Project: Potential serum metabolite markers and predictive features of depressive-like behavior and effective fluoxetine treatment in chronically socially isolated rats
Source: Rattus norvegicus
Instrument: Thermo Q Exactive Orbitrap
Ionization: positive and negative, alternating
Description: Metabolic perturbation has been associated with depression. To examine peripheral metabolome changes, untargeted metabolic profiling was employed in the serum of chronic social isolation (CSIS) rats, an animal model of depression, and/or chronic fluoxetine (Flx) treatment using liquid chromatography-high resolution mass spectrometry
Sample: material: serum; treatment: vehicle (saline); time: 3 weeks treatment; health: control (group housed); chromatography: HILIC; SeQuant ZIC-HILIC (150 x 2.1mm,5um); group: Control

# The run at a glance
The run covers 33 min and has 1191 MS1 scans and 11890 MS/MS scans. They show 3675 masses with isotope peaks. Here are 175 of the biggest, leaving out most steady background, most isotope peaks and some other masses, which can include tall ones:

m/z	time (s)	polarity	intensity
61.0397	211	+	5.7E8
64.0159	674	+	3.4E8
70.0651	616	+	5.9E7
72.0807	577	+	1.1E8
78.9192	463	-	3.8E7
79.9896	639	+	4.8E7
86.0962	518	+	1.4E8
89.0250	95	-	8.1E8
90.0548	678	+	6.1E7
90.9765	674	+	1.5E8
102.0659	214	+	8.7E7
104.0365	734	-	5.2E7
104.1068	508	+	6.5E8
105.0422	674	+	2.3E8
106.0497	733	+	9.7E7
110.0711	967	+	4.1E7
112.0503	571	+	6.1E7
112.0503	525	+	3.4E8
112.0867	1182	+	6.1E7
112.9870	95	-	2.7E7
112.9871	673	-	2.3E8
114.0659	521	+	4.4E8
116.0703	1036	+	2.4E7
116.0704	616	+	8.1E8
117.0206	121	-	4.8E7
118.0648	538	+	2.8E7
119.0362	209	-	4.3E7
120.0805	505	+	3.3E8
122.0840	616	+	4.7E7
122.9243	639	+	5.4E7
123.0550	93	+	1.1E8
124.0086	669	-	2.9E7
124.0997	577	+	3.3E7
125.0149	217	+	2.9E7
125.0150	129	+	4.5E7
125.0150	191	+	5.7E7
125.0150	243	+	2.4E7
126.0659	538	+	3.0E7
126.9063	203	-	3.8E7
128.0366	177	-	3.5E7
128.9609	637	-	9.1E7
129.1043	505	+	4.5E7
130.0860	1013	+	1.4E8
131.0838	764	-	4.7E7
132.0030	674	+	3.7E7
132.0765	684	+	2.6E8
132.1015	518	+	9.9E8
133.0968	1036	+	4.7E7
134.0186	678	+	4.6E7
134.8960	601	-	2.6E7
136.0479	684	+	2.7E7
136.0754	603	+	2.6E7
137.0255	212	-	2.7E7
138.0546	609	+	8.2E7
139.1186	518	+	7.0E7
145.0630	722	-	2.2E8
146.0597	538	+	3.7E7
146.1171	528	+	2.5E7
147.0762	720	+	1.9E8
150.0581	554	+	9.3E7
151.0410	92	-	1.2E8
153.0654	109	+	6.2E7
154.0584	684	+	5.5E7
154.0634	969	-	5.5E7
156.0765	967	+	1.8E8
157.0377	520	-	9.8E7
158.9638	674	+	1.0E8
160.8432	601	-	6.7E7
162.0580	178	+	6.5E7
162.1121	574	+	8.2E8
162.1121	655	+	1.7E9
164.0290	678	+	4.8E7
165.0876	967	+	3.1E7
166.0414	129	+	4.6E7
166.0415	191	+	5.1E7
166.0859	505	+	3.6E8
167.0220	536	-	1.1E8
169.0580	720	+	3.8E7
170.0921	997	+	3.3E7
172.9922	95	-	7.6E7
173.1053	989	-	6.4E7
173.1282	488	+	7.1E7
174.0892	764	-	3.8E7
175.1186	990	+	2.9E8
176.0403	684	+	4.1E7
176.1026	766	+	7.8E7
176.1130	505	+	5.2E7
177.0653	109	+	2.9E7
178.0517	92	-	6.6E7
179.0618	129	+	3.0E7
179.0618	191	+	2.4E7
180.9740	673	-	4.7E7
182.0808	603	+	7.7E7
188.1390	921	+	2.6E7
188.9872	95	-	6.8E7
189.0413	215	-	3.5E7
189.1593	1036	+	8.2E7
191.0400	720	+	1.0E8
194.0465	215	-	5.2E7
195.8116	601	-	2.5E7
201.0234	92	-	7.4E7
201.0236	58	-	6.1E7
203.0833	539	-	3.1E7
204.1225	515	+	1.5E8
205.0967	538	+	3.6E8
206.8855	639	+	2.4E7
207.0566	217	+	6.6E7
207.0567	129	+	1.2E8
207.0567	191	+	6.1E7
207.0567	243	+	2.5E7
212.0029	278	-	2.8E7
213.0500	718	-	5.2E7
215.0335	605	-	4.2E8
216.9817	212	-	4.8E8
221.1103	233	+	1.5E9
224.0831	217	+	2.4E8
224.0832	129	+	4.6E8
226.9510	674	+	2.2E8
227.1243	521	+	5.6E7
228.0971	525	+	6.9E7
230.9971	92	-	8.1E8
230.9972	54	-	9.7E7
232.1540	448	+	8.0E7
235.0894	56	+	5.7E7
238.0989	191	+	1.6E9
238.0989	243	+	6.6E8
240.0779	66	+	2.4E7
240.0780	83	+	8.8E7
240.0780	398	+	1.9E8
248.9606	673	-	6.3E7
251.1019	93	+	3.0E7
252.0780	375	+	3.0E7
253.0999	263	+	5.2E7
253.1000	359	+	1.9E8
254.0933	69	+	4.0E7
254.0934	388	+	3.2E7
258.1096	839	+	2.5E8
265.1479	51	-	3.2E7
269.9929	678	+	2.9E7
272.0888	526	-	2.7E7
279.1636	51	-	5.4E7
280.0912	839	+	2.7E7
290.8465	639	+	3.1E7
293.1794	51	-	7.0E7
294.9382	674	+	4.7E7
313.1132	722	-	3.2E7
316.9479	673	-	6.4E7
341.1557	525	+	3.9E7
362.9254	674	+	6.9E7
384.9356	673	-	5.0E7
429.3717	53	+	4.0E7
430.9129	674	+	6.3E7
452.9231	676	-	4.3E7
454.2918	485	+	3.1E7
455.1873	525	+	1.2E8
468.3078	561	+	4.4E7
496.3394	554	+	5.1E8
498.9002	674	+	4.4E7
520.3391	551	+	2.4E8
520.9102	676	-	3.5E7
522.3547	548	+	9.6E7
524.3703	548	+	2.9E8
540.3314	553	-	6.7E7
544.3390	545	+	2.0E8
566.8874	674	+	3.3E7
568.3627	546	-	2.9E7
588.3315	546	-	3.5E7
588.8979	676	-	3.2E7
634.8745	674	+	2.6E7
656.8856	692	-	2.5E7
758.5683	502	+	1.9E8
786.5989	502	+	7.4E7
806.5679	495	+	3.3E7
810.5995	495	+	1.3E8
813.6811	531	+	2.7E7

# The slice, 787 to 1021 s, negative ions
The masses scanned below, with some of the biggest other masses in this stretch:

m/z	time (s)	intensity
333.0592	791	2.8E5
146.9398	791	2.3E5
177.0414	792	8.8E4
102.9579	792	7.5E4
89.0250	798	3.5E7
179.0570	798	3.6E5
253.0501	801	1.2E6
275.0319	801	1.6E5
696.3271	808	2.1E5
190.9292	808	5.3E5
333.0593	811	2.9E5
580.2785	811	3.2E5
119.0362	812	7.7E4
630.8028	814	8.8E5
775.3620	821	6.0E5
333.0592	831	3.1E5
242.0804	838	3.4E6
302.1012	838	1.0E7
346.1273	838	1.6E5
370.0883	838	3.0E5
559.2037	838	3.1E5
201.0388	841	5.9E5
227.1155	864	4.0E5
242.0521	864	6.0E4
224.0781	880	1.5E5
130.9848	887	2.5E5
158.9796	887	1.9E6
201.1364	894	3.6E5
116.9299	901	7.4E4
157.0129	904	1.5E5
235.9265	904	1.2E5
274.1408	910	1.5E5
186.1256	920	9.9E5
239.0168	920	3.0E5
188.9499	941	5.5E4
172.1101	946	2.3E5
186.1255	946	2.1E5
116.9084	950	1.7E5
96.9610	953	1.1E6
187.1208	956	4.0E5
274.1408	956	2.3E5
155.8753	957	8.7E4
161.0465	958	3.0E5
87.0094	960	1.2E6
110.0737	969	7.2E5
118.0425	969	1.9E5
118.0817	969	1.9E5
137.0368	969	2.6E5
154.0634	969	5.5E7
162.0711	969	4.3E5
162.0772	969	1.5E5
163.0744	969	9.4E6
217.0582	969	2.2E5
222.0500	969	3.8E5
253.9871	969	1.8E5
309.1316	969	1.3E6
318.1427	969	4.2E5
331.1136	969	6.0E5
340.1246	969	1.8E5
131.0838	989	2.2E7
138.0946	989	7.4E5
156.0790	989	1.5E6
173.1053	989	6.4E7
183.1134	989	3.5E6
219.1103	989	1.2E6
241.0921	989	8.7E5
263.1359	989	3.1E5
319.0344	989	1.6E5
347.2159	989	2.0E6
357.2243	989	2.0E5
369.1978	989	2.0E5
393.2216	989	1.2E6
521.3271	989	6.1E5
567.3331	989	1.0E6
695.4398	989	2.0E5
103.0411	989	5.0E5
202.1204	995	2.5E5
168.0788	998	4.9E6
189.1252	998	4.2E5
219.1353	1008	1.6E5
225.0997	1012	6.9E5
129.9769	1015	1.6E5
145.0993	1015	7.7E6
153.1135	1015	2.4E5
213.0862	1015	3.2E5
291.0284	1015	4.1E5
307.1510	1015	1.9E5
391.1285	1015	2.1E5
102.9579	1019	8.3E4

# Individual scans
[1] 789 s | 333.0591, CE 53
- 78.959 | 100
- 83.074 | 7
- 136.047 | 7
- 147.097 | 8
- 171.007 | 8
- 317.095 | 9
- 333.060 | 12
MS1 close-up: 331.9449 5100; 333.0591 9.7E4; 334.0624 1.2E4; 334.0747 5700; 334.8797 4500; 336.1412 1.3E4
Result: C9H18O11P-; most likely C9H19O11P as [M-H]-. No structure assigned. A better scan would help confirm this. (p = 0.87).
Peaks:
333.060 precursor
171.007 C3H8O6P- loss of C6H10O5
78.959 O3P-

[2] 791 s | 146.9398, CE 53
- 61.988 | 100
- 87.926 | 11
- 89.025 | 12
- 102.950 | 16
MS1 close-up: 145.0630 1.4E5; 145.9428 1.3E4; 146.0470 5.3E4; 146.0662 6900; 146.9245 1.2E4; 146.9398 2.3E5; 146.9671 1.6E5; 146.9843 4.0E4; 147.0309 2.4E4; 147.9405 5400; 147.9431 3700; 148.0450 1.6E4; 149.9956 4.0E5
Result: Reads as inorganic or metal-containing ion. A better scan would help confirm this. (p = 0.78) The spectrum may be mixed.

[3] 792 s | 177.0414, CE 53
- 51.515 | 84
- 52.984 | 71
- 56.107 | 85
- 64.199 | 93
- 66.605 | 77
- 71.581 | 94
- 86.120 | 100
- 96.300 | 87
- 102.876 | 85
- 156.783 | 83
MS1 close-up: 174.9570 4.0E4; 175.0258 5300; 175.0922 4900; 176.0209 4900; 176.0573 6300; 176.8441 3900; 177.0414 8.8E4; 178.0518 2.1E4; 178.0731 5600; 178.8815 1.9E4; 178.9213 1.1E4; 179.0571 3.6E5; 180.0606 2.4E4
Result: Best ion formula, uncertain: C7H5N4O2-. Much of the strong signal is not assigned to this ion.

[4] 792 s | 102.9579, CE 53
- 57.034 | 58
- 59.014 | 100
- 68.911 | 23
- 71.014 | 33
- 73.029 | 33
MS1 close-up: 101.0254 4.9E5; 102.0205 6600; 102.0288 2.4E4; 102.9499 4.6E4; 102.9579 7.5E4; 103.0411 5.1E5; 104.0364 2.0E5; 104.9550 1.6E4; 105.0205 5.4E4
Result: No confident formula. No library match. The spectrum may be mixed.

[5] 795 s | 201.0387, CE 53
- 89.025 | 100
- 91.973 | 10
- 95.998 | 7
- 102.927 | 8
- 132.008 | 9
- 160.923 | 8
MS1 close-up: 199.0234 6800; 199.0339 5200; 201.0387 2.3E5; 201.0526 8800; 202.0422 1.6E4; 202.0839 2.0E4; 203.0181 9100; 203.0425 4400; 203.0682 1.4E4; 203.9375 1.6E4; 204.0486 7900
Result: Best ion formula, uncertain: C7H6N4NaO2-. Another ion of the same compound would help confirm this. (p = 0.87)

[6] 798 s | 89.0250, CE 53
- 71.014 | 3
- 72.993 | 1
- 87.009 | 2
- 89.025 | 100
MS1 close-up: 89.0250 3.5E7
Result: C3H5O3-; most likely C3H6O3 as [M-H]-. No structure assigned. (p = 0.84).
Possible structures for C3H6O3 [M-H]- (probability):
Lactic acid, CC(O)C(=O)O 0.17
1,1-dihydroxypropan-2-one, CC(=O)C(O)O 0.08
Dihydroxyacetone, O=C(CO)CO 0.06
prop-2-ene-1,1,2-triol, C=C(O)C(O)O 0.05
3,3-dihydroxypropanal, O=CCC(O)O 0.04
none of these 0.60
Peaks:
89.025 precursor
72.993 C2HO3- loss of CH4
71.014 C3H3O2- loss of H2O

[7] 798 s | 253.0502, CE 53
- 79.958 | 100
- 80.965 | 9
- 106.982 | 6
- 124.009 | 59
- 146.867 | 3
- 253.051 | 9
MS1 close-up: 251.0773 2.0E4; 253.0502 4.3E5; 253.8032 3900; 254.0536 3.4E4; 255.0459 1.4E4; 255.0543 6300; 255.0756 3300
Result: Likely calcium adduct ion: CaC9H13N2O4-. (p = 0.68)

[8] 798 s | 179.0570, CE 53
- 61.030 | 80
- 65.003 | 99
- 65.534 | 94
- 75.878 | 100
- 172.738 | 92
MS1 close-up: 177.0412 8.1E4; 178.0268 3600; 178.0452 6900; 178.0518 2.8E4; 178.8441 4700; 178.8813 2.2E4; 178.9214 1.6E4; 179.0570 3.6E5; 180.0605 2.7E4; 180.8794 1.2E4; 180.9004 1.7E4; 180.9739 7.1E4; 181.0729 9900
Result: Ion formula C7H7N4O2-; adduct and structure open. A better scan would help confirm this. Much of the strong signal is not assigned to this ion.

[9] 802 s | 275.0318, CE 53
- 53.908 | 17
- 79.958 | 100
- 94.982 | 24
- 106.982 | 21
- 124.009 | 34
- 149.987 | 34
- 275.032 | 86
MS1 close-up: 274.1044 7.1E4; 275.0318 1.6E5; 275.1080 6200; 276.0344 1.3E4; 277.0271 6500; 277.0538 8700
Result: Reads as inorganic or metal-containing ion. (p = 0.80)

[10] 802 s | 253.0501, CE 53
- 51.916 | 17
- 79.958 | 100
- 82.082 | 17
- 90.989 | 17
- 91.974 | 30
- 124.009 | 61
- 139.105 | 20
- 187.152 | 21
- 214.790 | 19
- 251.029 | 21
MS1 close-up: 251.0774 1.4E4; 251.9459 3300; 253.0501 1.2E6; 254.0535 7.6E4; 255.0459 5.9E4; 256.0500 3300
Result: [M-H]- of C7H14N2O6S; best candidate, uncertain: Glutaurine, NC(CCC(=O)NCCS(=O)(=O)O)C(=O)O. A better scan would help confirm this. (p = 0.65).
Possible structures for C7H14N2O6S [M-H]- (probability):
Glutaurine, NC(CCC(=O)NCCS(=O)(=O)O)C(=O)O 0.65
none of these 0.35
Peaks:
124.009 C2H6NO3S- loss of C5H7NO3

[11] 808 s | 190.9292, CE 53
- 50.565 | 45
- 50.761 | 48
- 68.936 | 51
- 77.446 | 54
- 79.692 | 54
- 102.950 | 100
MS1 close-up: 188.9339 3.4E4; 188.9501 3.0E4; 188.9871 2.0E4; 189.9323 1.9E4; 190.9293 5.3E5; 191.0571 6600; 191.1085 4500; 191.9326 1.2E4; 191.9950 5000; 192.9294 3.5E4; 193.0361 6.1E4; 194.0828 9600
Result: Reads as inorganic or metal-containing ion. A better scan would help confirm this. (p = 0.78)

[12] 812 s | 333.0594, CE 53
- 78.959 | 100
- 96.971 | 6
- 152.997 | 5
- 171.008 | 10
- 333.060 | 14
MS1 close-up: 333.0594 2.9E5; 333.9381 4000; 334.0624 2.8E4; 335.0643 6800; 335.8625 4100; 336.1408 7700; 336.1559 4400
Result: C9H18O11P-; most likely C9H19O11P as [M-H]-. No structure assigned. (p = 0.97).
Possible structures for C9H19O11P [M-H]- (probability):
Glycerylphosphoinositol, O=P(O)(OCC(O)CO)OC1C(O)C(O)C(O)C(O)C1O 0.38
O=P(O)(OCC(O)CO)OC1OC(CO)C(O)C(O)C1O 0.05
O=P(O)(OC(CO)CO)OC1C(O)C(O)C(O)C(O)C1O (in silico) 0.03
none of these 0.54
Peaks:
333.060 precursor
171.008 C3H8O6P- loss of C6H10O5
152.997 C3H6O5P- loss of C6H12O6
96.971 H2O4P-
78.959 O3P-

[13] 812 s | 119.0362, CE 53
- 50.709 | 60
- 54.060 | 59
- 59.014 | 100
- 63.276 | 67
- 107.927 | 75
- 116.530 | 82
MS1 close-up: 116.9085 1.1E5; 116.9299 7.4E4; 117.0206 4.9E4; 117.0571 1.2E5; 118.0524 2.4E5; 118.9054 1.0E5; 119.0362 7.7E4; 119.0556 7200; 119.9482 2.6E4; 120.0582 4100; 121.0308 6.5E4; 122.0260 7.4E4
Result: Best ion formula, uncertain: C5H3N4-. Much of the strong signal is not assigned to this ion. The spectrum may be mixed.

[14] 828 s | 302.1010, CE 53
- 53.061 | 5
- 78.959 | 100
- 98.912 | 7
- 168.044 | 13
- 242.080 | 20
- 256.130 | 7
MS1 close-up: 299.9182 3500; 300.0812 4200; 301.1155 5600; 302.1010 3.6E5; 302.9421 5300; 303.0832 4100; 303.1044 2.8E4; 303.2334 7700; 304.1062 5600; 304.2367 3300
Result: Ion formula C9H21NO8P-; adduct and structure open. (p = 1.00).
Peaks:
242.080 C7H17NO6P- loss of C2H4O2
168.044 C4H11NO4P- loss of C5H10O4
78.959 O3P-

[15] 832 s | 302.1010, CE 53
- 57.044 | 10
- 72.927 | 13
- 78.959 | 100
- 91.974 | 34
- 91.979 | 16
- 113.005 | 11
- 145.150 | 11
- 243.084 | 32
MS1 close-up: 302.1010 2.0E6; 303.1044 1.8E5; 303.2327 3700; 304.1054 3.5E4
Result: Best ion formula, uncertain: C9H21NO8P-. Another ion of the same compound would help confirm this. Much of the strong signal is not assigned to this ion.

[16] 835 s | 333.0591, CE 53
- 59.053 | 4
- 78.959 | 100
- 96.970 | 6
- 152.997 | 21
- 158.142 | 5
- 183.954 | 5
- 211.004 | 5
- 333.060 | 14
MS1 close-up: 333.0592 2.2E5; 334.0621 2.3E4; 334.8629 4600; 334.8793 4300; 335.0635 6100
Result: C9H18O11P-; most likely C9H19O11P as [M-H]-. No structure assigned. (p = 0.97).
Possible structures for C9H19O11P [M-H]- (probability):
Glycerylphosphoinositol, O=P(O)(OCC(O)CO)OC1C(O)C(O)C(O)C(O)C1O 0.38
O=P(O)(OCC(O)CO)OC1OC(CO)C(O)C(O)C1O 0.05
O=P(O)(OC(CO)CO)OC1C(O)C(O)C(O)C(O)C1O (in silico) 0.03
none of these 0.54
Peaks:
333.060 precursor
152.997 C3H6O5P- loss of C6H12O6
96.970 H2O4P-
78.959 O3P-

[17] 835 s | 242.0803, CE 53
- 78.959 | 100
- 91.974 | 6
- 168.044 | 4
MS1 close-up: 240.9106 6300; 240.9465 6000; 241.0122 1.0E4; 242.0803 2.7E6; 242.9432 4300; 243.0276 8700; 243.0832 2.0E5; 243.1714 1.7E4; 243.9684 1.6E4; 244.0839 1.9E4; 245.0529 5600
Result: Comes out with scan 14, which has this ion among its fragments, so it may be a piece broken off in the ion source. From this scan alone: C7H17NO6P-; most likely C7H18NO6P as [M-H]-. No structure assigned. (p = 0.82).
Peaks:
78.959 O3P- loss of C7H17NO3

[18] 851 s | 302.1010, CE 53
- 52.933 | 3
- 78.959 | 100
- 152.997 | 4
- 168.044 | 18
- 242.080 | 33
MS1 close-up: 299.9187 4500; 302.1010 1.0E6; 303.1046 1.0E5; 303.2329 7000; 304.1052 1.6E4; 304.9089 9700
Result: Ion formula C9H21NO8P-; adduct and structure open. (p = 1.00).
Peaks:
242.080 C7H17NO6P- loss of C2H4O2
168.044 C4H11NO4P- loss of C5H10O4
152.997 C3H6O5P- loss of C6H15NO3
78.959 O3P-

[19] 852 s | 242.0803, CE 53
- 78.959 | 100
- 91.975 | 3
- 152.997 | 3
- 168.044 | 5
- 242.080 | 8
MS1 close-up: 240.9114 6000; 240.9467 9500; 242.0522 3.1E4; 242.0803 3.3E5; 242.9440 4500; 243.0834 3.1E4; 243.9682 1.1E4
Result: This mass peaks at the same time as that of scan 14, whose fragments include this mass, so it may be a piece broken off in the ion source. From this scan alone: C7H17NO6P-; most likely C7H18NO6P as [M-H]-. No structure assigned. (p = 0.82).
Peaks:
242.080 precursor
168.044 C4H11NO4P- loss of C3H6O2
78.959 O3P- loss of C7H17NO3

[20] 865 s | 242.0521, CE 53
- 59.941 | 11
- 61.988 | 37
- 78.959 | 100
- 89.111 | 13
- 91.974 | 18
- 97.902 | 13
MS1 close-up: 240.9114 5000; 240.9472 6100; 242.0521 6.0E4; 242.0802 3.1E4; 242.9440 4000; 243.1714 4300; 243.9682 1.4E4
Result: Reads as inorganic or metal-containing ion. (p = 0.65)

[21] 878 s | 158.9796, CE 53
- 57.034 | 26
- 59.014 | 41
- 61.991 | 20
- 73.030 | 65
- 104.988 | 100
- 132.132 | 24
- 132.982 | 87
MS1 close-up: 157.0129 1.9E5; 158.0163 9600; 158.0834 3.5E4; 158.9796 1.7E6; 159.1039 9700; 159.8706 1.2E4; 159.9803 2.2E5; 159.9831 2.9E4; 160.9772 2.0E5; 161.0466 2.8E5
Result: No confident formula. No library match.

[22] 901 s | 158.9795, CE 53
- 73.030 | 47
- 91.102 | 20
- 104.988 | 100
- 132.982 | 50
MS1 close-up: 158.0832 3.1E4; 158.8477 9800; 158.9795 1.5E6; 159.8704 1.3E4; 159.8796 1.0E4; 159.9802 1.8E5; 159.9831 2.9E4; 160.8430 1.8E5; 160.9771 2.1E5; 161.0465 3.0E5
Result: Reads as inorganic or metal-containing ion. A better scan would help confirm this. (p = 0.78)

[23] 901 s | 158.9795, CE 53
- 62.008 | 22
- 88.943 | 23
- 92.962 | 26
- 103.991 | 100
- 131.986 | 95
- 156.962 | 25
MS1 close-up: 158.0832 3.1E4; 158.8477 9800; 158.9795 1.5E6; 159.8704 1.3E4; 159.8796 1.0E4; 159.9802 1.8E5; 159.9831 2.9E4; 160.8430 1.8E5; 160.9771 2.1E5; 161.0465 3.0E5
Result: Reads as inorganic or metal-containing ion. (p = 0.65)

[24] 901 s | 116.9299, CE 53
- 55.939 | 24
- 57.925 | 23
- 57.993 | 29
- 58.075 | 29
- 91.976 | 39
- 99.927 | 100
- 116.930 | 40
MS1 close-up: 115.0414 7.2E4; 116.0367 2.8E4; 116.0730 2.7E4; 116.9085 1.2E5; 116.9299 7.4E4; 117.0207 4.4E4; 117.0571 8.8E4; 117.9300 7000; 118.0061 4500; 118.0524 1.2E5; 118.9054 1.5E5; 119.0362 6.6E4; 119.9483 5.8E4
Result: Reads as inorganic or metal-containing ion. (p = 0.65) The spectrum may be mixed.

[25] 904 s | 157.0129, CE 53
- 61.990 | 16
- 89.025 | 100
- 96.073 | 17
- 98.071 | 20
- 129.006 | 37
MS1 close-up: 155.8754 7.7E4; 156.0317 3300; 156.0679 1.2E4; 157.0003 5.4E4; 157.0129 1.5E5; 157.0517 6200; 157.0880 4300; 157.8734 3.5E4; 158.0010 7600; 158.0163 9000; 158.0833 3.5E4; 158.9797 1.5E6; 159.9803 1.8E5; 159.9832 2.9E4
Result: Best ion formula, uncertain: C5H2N4NaO-. Another ion of the same compound would help confirm this. Much of the strong signal is not assigned to this ion.

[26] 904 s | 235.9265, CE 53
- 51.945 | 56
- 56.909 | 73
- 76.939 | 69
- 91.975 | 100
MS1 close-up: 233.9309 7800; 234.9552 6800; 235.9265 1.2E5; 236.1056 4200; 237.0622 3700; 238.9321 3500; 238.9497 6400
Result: Reads as inorganic or metal-containing ion. (p = 0.65)

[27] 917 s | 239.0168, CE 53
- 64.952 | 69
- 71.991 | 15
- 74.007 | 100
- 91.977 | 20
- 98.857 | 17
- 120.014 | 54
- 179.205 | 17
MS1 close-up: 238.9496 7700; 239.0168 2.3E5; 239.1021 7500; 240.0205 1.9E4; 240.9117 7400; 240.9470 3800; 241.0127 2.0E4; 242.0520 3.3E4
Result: Cystine, NC(CSSCC(N)C(=O)O)C(=O)O; C6H12N2O4S2, [M-H]-. No standard was run. (p = 0.92).
Possible structures for C6H12N2O4S2 [M-H]- (probability):
Cystine, NC(CSSCC(N)C(=O)O)C(=O)O 0.92
none of these 0.08
Peaks:
120.014 C3H6NO2S- loss of C3H5NO2S
74.007 C2H4NS- loss of C4H7NO4S
71.991 C2H2NS- loss of C4H9NO4S
64.952 HS2- loss of C6H10N2O4

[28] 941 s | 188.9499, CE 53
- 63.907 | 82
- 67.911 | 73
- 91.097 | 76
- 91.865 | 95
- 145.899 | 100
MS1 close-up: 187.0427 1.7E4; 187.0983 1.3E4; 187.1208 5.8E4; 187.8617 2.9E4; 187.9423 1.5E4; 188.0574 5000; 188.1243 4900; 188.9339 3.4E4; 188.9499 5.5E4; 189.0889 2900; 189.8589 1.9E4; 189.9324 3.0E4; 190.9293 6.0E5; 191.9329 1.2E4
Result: Reads as inorganic or metal-containing ion. (p = 0.65)

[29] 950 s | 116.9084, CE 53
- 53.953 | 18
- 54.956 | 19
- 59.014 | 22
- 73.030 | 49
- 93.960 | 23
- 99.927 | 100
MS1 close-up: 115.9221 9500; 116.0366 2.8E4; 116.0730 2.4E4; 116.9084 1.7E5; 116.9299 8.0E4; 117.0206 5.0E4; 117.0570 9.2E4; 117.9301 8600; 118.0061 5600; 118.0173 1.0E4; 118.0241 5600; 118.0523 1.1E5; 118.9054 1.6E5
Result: No confident formula. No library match. The spectrum may be mixed.

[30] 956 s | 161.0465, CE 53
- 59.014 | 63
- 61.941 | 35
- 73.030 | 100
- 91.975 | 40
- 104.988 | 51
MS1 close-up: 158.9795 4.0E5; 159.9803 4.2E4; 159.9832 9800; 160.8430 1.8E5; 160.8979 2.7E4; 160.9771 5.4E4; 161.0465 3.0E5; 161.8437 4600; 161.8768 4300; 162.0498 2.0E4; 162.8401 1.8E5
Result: Best ion formula, uncertain: C7H5N4O-. Another ion of the same compound would help confirm this.

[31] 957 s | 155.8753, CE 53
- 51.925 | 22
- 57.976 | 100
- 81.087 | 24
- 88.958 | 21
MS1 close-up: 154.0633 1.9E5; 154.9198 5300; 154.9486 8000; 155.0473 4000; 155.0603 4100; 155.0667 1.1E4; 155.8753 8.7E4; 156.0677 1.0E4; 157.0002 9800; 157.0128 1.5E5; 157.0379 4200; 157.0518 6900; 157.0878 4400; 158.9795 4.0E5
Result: Reads as inorganic or metal-containing ion. (p = 0.65)

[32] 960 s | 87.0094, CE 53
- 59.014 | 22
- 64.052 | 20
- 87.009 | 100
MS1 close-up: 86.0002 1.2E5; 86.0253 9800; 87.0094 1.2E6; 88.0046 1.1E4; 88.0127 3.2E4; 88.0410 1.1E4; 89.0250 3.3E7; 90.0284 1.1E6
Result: C3H3O3-; most likely C3H4O3 as [M-H]-. No structure assigned. (p = 0.81).
Peaks:
87.009 precursor
59.014 C2H3O2- loss of CO

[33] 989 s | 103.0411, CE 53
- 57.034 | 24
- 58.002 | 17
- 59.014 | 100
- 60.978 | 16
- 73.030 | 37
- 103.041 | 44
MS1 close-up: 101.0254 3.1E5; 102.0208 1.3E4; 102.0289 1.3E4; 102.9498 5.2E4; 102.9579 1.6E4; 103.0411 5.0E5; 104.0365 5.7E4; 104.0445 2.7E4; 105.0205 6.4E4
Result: No confident formula. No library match.

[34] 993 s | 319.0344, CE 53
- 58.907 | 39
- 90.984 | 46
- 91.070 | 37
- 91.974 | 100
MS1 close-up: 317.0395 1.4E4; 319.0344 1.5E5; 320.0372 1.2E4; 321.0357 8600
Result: Reads as inorganic or metal-containing ion. (p = 0.65)

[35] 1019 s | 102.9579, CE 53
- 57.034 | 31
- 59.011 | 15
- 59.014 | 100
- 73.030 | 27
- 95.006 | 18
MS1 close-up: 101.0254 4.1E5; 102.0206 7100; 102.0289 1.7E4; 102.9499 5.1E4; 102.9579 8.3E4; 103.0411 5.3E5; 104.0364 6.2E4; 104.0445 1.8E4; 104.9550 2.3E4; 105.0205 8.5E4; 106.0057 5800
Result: No confident formula. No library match. The spectrum may be mixed.

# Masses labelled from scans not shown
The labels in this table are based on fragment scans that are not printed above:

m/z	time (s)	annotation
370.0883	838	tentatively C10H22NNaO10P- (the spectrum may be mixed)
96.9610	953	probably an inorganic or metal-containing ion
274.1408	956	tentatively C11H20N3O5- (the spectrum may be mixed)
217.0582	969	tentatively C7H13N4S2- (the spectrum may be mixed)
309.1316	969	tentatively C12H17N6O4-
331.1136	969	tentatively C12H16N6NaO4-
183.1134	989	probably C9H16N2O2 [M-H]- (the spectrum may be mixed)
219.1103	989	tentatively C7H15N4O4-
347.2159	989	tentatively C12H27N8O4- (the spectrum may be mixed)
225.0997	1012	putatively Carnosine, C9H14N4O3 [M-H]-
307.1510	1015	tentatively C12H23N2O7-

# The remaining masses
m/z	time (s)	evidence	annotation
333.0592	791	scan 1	probably C9H19O11P [M-H]-
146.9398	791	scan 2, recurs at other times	probably an inorganic or metal-containing ion (perhaps background, or a peak's tail)
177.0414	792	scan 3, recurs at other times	tentatively C7H5N4O2- (the spectrum may be mixed) (perhaps background, or a peak's tail)
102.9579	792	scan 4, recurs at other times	unlabelled (perhaps background, or a peak's tail)
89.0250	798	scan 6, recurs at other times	probably C3H6O3 [M-H]- (perhaps background, or a peak's tail)
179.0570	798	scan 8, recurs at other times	probably C7H7N4O2- (the spectrum may be mixed) (perhaps background, or a peak's tail)
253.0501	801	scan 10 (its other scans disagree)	tentatively Glutaurine, C7H14N2O6S [M-H]-
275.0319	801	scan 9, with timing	probably [M+Na-2H]- of the molecule that gives 253.0501 (tentatively Glutaurine)
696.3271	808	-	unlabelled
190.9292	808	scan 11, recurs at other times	probably an inorganic or metal-containing ion (perhaps background, or a peak's tail)
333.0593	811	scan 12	probably C9H19O11P [M-H]-
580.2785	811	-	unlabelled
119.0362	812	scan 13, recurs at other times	tentatively C5H3N4- (the spectrum may be mixed) (perhaps background, or a peak's tail)
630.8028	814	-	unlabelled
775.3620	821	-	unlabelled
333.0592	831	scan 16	probably C9H19O11P [M-H]-
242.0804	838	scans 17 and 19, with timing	C7H17NO6P-, probably an in-source fragment of the molecule that gives 302.1012 (C9H21NO8P-)
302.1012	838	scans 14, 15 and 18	C9H21NO8P-
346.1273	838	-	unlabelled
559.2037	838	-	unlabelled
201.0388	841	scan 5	tentatively C7H6N4NaO2-
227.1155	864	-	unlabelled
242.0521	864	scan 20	probably an inorganic or metal-containing ion
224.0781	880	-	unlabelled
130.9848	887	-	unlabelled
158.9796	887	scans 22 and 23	probably an inorganic or metal-containing ion
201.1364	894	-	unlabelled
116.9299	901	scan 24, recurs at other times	probably an inorganic or metal-containing ion (perhaps background, or a peak's tail)
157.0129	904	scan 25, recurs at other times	tentatively C5H2N4NaO- (the spectrum may be mixed) (perhaps background, or a peak's tail)
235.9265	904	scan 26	probably an inorganic or metal-containing ion
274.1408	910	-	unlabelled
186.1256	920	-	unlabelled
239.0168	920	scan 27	Cystine, C6H12N2O4S2 [M-H]-
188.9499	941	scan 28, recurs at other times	probably an inorganic or metal-containing ion (perhaps background, or a peak's tail)
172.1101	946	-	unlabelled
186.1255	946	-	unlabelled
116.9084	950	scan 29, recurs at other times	unlabelled (perhaps background, or a peak's tail)
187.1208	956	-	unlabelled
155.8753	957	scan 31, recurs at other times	probably an inorganic or metal-containing ion (perhaps background, or a peak's tail)
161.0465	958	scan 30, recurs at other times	tentatively C7H5N4O- (perhaps background, or a peak's tail)
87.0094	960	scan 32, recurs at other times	probably C3H4O3 [M-H]- (perhaps background, or a peak's tail)
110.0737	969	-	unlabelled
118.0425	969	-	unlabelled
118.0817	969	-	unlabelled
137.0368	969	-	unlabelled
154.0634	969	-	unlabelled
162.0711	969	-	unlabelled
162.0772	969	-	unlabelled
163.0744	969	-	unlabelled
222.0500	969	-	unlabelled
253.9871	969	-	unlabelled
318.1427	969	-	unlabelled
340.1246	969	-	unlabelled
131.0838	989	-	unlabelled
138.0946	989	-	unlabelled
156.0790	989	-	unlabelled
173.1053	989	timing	probably [M-H]- of the molecule that gives 219.1103 (tentatively C6H14N4O2)
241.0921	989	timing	probably [M-H+HCOONa]- of the molecule that gives 219.1103 (tentatively C6H14N4O2)
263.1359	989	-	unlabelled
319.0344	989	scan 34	probably an inorganic or metal-containing ion
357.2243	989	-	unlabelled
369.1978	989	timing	probably [M+Na-2H]- of the molecule that gives 347.2159 (tentatively C12H28N8O4)
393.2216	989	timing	probably [M+HCOO]- of the molecule that gives 347.2159 (tentatively C12H28N8O4)
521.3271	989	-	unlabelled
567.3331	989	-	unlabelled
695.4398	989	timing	probably [2M-H]- of the molecule that gives 347.2159 (tentatively C12H28N8O4)
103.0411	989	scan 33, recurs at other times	unlabelled (perhaps background, or a peak's tail)
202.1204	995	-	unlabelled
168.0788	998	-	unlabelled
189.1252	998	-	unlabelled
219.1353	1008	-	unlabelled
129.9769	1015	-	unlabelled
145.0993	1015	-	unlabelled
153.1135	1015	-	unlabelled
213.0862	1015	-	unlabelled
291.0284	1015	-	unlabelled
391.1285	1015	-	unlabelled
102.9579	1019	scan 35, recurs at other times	unlabelled (perhaps background, or a peak's tail)

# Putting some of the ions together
- At 801 s, 2 masses probably come from one molecule, tentatively Glutaurine (C7H14N2O6S): 253.0501 [M-H]- and 275.0319 [M+Na-2H]-.
- At 989 s, 4 masses probably come from one molecule, C12H28N8O4: 347.2159 [M-H]-, 393.2216 [M+HCOO]-, 369.1978 [M+Na-2H]- and 695.4398 [2M-H]-.
- At 989 s, 3 masses probably come from one molecule, C6H14N4O2: 219.1103 [M+HCOO]-, 173.1053 [M-H]- and 241.0921 [M-H+HCOONa]-.